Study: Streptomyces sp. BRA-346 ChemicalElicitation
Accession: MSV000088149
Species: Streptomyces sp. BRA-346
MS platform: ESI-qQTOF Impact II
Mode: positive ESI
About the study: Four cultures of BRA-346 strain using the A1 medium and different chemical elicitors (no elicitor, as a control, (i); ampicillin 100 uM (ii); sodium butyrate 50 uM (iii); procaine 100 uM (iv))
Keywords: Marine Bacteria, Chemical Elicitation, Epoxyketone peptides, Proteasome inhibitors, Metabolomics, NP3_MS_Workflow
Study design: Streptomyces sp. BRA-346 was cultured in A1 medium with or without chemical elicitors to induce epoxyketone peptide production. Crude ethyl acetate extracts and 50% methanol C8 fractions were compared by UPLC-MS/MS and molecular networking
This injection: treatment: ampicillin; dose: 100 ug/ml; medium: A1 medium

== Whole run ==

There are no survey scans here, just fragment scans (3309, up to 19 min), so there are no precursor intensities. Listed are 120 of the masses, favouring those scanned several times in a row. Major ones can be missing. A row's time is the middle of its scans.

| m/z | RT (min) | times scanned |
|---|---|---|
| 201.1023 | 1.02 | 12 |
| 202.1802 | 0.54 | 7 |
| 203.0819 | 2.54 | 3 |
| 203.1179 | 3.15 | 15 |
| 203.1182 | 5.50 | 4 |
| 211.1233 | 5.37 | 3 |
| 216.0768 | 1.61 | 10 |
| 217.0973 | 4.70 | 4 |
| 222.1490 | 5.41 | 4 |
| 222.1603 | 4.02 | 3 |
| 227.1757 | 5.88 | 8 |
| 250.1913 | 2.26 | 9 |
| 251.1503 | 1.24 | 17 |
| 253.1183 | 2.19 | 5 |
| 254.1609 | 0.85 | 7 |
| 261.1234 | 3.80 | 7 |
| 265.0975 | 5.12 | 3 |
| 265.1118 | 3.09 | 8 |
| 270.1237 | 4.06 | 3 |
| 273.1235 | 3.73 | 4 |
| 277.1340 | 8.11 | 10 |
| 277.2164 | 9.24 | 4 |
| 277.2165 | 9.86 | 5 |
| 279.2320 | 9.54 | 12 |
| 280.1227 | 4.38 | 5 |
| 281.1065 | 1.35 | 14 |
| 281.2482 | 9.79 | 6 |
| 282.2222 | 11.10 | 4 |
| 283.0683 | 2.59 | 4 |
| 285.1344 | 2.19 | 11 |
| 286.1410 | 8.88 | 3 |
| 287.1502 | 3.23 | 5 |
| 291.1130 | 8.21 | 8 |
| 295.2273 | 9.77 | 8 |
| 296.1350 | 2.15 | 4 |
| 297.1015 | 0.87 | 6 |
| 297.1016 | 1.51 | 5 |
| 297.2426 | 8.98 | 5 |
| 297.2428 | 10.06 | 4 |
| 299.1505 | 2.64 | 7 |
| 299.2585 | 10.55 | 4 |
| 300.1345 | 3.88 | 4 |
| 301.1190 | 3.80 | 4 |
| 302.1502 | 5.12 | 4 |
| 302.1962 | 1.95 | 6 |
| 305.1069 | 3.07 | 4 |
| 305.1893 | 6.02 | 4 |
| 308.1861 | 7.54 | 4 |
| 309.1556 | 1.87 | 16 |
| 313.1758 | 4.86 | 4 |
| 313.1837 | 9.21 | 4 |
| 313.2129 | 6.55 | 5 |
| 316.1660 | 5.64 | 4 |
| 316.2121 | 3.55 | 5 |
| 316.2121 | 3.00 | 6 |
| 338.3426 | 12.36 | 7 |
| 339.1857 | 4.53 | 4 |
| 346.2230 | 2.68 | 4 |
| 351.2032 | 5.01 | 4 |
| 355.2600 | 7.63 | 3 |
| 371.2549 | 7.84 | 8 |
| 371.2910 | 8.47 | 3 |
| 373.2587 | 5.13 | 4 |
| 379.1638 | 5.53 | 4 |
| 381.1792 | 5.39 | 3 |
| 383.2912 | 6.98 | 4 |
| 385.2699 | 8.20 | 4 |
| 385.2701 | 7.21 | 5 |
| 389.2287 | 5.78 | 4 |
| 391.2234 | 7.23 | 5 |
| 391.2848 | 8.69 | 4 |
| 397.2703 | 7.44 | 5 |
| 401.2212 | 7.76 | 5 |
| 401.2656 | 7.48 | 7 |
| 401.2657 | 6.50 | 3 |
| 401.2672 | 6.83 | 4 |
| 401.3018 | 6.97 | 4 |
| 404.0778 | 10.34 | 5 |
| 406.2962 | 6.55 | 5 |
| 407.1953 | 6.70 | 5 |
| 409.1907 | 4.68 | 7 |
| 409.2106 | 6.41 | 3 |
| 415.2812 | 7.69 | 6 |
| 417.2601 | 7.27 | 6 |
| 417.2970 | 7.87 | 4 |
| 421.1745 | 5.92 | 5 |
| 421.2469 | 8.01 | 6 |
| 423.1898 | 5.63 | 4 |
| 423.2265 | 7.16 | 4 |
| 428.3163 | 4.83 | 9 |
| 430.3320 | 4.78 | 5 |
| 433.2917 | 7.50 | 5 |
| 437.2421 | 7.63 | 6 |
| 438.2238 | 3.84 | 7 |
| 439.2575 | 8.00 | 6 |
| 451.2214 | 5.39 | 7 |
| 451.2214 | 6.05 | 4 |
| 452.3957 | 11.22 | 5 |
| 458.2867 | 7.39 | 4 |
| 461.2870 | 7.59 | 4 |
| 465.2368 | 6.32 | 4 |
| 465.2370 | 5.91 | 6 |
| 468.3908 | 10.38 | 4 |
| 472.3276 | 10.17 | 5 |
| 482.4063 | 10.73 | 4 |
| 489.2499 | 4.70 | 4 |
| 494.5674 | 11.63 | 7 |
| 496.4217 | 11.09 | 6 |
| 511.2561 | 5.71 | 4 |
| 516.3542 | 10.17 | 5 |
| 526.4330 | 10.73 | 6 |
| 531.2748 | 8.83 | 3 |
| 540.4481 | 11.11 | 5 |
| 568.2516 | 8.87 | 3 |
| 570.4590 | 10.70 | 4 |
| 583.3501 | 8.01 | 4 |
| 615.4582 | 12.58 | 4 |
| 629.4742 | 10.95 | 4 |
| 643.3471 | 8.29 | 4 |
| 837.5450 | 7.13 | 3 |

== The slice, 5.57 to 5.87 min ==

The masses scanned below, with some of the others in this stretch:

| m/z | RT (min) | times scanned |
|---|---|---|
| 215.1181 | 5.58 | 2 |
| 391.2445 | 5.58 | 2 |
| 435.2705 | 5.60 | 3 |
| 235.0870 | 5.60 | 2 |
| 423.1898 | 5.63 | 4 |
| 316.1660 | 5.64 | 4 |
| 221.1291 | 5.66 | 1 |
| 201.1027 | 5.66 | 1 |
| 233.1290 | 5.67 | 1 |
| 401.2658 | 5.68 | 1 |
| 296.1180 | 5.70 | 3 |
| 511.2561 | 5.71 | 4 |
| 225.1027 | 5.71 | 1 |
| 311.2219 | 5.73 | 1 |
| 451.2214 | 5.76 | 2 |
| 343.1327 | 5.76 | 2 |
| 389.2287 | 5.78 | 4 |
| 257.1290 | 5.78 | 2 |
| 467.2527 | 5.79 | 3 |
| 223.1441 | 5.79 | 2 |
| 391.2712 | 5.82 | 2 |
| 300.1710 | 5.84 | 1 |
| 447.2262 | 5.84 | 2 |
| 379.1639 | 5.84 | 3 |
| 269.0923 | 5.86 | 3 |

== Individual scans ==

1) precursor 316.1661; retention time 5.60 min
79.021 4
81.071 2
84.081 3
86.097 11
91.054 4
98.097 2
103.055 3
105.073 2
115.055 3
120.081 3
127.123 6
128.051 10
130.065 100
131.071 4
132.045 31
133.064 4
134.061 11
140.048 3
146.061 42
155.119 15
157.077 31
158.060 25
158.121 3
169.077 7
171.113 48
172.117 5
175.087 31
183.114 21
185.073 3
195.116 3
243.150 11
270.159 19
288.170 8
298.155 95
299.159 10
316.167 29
C17H21N3O3, [M+H]+, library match (level 2). SMILES CC(C)CC1NC(=O)C2CC3(O)c4ccccc4NC3N2C1=O No standard was run, so an isomer is possible. (Organoheterocyclic compounds > Indoles and derivatives).
Fragment ions: 316.167: C17H22N3O3+ (precursor); 298.155: C17H20N3O2+; 243.150: C15H19N2O+; 183.114: C9H15N2O2+; 175.087: C10H11N2O+; 171.113: C8H15N2O2+; 169.077: C11H9N2+; 158.060: C10H8NO+; 157.077: C10H9N2+; 155.119: C8H15N2O+; 146.061: C9H8NO+; 134.061: C8H8NO+; 132.045: C8H6NO+; 130.065: C9H8N+; 128.051: C9H6N+; 127.123: C7H15N2+; 120.081: C8H10N+; 98.097: C6H12N+; 91.054: C7H7+; 86.097: C5H12N+; 84.081: C5H10N+; 81.071: C6H9+

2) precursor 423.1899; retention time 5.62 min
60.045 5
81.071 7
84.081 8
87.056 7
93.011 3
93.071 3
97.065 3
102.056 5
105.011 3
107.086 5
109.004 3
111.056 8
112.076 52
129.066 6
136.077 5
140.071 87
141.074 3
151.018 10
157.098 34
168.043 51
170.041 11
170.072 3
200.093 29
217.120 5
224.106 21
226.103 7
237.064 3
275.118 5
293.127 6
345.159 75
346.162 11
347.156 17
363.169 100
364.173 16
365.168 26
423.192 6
Losses from the precursor: C2H4O2 to 363.169. Fragments with one fitting formula: 157.098 C7H13N2O2+, 140.071 C7H10NO2+, 136.077 C8H10NO+, 129.066 C5H9N2O2+, 112.076 C6H10NO+, 111.056 C5H7N2O+, 87.056 C3H7N2O+, 84.081 C5H10N+, 81.071 C6H9+.

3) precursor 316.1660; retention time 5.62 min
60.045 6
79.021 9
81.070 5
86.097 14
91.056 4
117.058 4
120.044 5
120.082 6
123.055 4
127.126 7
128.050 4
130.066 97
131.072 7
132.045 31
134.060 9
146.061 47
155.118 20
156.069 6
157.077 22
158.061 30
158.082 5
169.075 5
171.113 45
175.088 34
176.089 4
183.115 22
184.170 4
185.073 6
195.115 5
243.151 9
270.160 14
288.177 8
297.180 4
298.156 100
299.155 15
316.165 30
[M+H]+ of C17H21N3O3; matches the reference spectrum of CC(C)CC1NC(=O)C2CC3(O)c4ccccc4NC3N2C1=O. A positional isomer or stereoisomer could give the same spectrum. Class: Organoheterocyclic compounds / Indoles and derivatives.
Fragment ions: 316.165: C17H22N3O3+ (precursor); 298.156: C17H20N3O2+; 270.160: C16H20N3O+; 243.151: C15H19N2O+; 185.073: C11H9N2O+; 183.115: C9H15N2O2+; 175.088: C10H11N2O+; 171.113: C8H15N2O2+; 158.061: C10H8NO+; 157.077: C10H9N2+; 155.118: C8H15N2O+; 146.061: C9H8NO+; 134.060: C8H8NO+; 132.045: C8H6NO+; 130.066: C9H8N+; 128.050: C9H6N+; 123.055: C6H7N2O+; 120.082: C8H10N+; 86.097: C5H12N+; 81.070: C6H9+

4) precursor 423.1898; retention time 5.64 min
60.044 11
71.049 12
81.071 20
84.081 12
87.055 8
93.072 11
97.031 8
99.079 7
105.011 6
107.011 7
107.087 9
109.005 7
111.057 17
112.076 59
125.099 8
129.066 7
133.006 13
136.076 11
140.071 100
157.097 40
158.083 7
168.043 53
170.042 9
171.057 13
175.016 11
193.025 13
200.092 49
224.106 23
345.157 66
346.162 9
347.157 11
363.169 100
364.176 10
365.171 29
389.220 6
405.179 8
Ion formula probably C20H23N8O3+. A better scan would help confirm this. (p = 0.71).
Fragment ions: 405.179: C20H21N8O2+; 363.169: C18H19N8O+; 345.157: C18H17N8+; 224.106: C13H12N4+•; 200.092: C7H12N4O3+•; 171.057: C10H7N2O+; 157.097: C7H13N2O2+; 140.071: C7H10NO2+; 136.076: C8H10NO+; 112.076: C6H10NO+; 107.087: C8H11+; 87.055: C3H7N2O+; 84.081: C5H10N+; 81.071: C6H9+; 71.049: C4H7O+; 60.044: C2H6NO+
Structure candidates for C20H22N8O3 [M+H]+, most likely first: cravacitinib, CNC(=O)c1nnc(NC(=O)C2CC2)cc1Nc1cccc(-c2ncn(C)n2)c1OC (0.29); not listed (0.71)

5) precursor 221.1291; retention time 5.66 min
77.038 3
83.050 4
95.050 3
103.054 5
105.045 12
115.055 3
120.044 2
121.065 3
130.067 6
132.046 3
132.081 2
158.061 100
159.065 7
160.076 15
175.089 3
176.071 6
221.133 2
Ion formula probably C12H17N2O2+. (p = 0.86).
Fragment ions: 176.071: C10H10NO2+; 160.076: C10H10NO+; 158.061: C10H8NO+; 105.045: C6H5N2+; 103.054: C8H7+; 83.050: C5H7O+

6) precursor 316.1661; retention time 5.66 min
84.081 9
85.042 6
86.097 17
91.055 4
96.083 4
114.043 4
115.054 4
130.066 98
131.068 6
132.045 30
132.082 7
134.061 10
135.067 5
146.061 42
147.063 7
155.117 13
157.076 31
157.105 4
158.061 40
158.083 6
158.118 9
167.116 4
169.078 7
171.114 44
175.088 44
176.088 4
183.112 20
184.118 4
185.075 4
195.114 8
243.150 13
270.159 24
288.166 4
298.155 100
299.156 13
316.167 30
Level 2: C17H21N3O3 | [M+H]+ | CC(C)CC1NC(=O)C2CC3(O)c4ccccc4NC3N2C1=O Isomers are not excluded. Compound class: Organoheterocyclic compounds > Indoles and derivatives.
Fragment ions: 316.167: C17H22N3O3+ (precursor); 298.155: C17H20N3O2+; 243.150: C15H19N2O+; 195.114: C10H15N2O2+; 175.088: C10H11N2O+; 171.114: C8H15N2O2+; 169.078: C11H9N2+; 158.083: C7H12NO3+; 158.061: C10H8NO+; 146.061: C9H8NO+; 134.061: C8H8NO+; 132.082: C9H10N+; 132.045: C8H6NO+; 130.066: C9H8N+; 91.055: C7H7+; 86.097: C5H12N+; 84.081: C5H10N+

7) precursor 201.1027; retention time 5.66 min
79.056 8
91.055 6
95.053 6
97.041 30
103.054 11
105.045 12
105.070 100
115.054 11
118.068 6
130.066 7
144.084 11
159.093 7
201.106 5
C12H13N2O+; most likely C12H12N2O as [M+H]+. No structure assigned. (p = 0.91).
Fragment ions: 159.093: C10H11N2+; 130.066: C9H8N+; 115.054: C9H7+; 105.070: C8H9+; 105.045: C6H5N2+; 103.054: C8H7+; 97.041: C4H5N2O+; 91.055: C7H7+

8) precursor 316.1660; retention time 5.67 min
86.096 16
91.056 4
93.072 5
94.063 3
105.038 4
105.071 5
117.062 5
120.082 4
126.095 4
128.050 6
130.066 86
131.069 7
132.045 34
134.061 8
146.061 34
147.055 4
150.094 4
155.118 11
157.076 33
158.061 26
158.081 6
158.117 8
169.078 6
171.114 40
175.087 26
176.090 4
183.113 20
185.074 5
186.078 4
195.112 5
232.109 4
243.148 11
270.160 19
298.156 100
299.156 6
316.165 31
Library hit: CC(C)CC1NC(=O)C2CC3(O)c4ccccc4NC3N2C1=O; C17H21N3O3; [M+H]+. No standard was run, so an isomer is possible. Compound class: Indoles and derivatives.
Fragment ions: 316.165: C17H22N3O3+ (precursor); 298.156: C17H20N3O2+; 270.160: C16H20N3O+; 183.113: C9H15N2O2+; 175.087: C10H11N2O+; 171.114: C8H15N2O2+; 169.078: C11H9N2+; 158.061: C10H8NO+; 157.076: C10H9N2+; 155.118: C8H15N2O+; 146.061: C9H8NO+; 134.061: C8H8NO+; 132.045: C8H6NO+; 130.066: C9H8N+; 128.050: C9H6N+; 120.082: C8H10N+

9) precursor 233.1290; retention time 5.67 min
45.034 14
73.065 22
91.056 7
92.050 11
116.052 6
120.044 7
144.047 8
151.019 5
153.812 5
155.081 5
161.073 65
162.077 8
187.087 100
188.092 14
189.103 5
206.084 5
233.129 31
Ion formula probably C13H17N2O2+. Another ion of the same compound would help confirm this. (p = 0.51).
Fragment ions: 233.129: C13H17N2O2+ (precursor); 189.103: C11H13N2O+; 187.087: C11H11N2O+; 120.044: C7H6NO+; 92.050: C6H6N+; 73.065: C4H9O+; 45.034: C2H5O+

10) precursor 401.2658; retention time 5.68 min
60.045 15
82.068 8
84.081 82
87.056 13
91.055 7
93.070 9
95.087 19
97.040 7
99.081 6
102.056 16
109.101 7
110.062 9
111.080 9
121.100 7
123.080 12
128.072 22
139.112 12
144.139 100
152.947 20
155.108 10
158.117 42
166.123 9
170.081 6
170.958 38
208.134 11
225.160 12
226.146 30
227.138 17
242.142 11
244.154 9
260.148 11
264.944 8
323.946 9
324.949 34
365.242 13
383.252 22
Candidate ion formulas, none certain: C20H37N2O6+ 0.84. If right, neutral C20H36N2O6, [M+H]+. Assuming C20H37N2O6+: peaks explained: 226.146 C12H20NO3+, 225.160 C12H21N2O2+, 208.134 C12H18NO2+, 166.123 C10H16NO+, 158.117 C8H16NO2+, 155.108 C9H15O2+, 144.139 C8H18NO+, 139.112 C9H15O+, 111.080 C7H11O+, 102.056 C4H8NO2+, 99.081 C6H11O+, 97.040 C4H5N2O+, 95.087 C7H11+, 93.070 C7H9+, 91.055 C7H7+, 87.056 C3H7N2O+, 84.081 C5H10N+, 60.045 C2H6NO+.

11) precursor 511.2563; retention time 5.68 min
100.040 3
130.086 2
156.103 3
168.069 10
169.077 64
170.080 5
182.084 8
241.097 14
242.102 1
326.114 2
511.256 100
Candidate ion formulas, none certain: C27H35N4O6+ 0.10.

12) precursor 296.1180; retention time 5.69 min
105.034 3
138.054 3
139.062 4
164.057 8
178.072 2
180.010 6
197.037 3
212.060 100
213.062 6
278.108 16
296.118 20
Ion formula probably C12H18N5O2S+. (p = 0.57).
Fragment ions: 296.118: C12H18N5O2S+ (precursor); 278.108: C12H16N5OS+; 212.060: C7H10N5OS+; 164.057: C6H6N5O+; 139.062: C5H7N4O+

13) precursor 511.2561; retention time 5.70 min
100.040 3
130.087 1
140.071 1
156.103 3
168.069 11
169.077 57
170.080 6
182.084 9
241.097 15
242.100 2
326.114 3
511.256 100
Candidate ion formulas, none certain: C27H35N4O6+ 0.12.

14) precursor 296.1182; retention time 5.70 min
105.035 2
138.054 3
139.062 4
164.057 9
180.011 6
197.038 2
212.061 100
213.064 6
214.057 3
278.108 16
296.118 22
Ion formula probably C12H18N5O2S+. (p = 0.57).
Fragment ions: 296.118: C12H18N5O2S+ (precursor); 278.108: C12H16N5OS+; 212.061: C7H10N5OS+; 164.057: C6H6N5O+

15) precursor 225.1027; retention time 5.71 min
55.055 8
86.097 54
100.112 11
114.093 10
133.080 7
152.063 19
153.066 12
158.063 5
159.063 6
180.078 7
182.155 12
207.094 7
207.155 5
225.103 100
Ion formula probably C14H13N2O+. A better scan would help confirm this.

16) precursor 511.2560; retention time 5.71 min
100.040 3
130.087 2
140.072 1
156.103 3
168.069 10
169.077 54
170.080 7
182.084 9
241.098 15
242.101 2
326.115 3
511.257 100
Candidate ion formulas, none certain: C27H35N4O6+ 0.24.

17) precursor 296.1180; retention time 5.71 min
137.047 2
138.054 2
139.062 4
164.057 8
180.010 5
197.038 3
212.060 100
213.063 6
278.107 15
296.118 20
Ion formula probably C12H18N5O2S+. (p = 0.57).
Fragment ions: 296.118: C12H18N5O2S+ (precursor); 278.107: C12H16N5OS+; 212.060: C7H10N5OS+; 164.057: C6H6N5O+

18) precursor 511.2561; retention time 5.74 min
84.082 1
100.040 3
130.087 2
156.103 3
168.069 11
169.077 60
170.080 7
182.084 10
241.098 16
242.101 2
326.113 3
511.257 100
Candidate ion formulas, none certain: C27H35N4O6+ 0.24. Fragments with one fitting formula: 100.040 C4H6NO2+.

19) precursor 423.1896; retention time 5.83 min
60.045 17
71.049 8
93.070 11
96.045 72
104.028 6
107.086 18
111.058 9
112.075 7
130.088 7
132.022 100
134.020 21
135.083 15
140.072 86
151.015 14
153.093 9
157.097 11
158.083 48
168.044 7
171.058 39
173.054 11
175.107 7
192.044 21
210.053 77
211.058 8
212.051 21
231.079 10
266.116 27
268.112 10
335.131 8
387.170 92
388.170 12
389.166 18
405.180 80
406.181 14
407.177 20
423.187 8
C20H23N8O3+; most likely C20H22N8O3 as [M+H]+. No structure assigned. (p = 0.76).
Fragment ions: 423.187: C20H23N8O3+ (precursor); 405.180: C20H21N8O2+; 387.170: C20H19N8O+; 266.116: C13H12N7+; 168.044: C11H6NO+; 158.083: C7H12NO3+; 157.097: C7H13N2O2+; 140.072: C7H10NO2+; 112.075: C6H10NO+; 107.086: C8H11+; 96.045: C5H6NO+; 93.070: C7H9+; 71.049: C4H7O+; 60.045: C2H6NO+
Structure candidates for C20H22N8O3 [M+H]+, most likely first: cravacitinib, CNC(=O)c1nnc(NC(=O)C2CC2)cc1Nc1cccc(-c2ncn(C)n2)c1OC (0.46); not listed (0.54)

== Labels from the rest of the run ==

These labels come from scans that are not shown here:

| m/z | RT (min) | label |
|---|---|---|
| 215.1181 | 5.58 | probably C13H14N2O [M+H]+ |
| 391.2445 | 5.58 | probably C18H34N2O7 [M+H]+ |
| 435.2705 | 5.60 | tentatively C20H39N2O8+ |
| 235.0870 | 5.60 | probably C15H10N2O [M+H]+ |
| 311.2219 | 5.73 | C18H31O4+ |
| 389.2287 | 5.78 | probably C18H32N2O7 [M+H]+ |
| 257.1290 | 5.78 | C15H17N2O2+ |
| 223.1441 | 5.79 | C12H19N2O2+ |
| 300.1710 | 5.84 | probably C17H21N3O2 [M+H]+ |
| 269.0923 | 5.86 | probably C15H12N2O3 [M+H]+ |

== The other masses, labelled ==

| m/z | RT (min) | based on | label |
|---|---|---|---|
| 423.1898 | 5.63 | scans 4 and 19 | probably C20H22N8O3 [M+H]+ |
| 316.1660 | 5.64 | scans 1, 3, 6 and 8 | putatively CC(C)CC1NC(=O)C2CC3(O)c4ccccc4NC3N2C1=O or an isomer, C17H21N3O3 [M+H]+ |
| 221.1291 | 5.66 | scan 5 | tentatively C12H17N2O2+ |
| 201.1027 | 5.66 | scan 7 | probably C12H12N2O [M+H]+ |
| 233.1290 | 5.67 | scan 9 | tentatively C13H17N2O2+ |
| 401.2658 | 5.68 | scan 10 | unlabelled |
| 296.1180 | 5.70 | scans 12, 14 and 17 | tentatively C12H18N5O2S+ |
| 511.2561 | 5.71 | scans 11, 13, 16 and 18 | unlabelled |
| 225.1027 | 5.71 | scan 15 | tentatively C14H13N2O+ |
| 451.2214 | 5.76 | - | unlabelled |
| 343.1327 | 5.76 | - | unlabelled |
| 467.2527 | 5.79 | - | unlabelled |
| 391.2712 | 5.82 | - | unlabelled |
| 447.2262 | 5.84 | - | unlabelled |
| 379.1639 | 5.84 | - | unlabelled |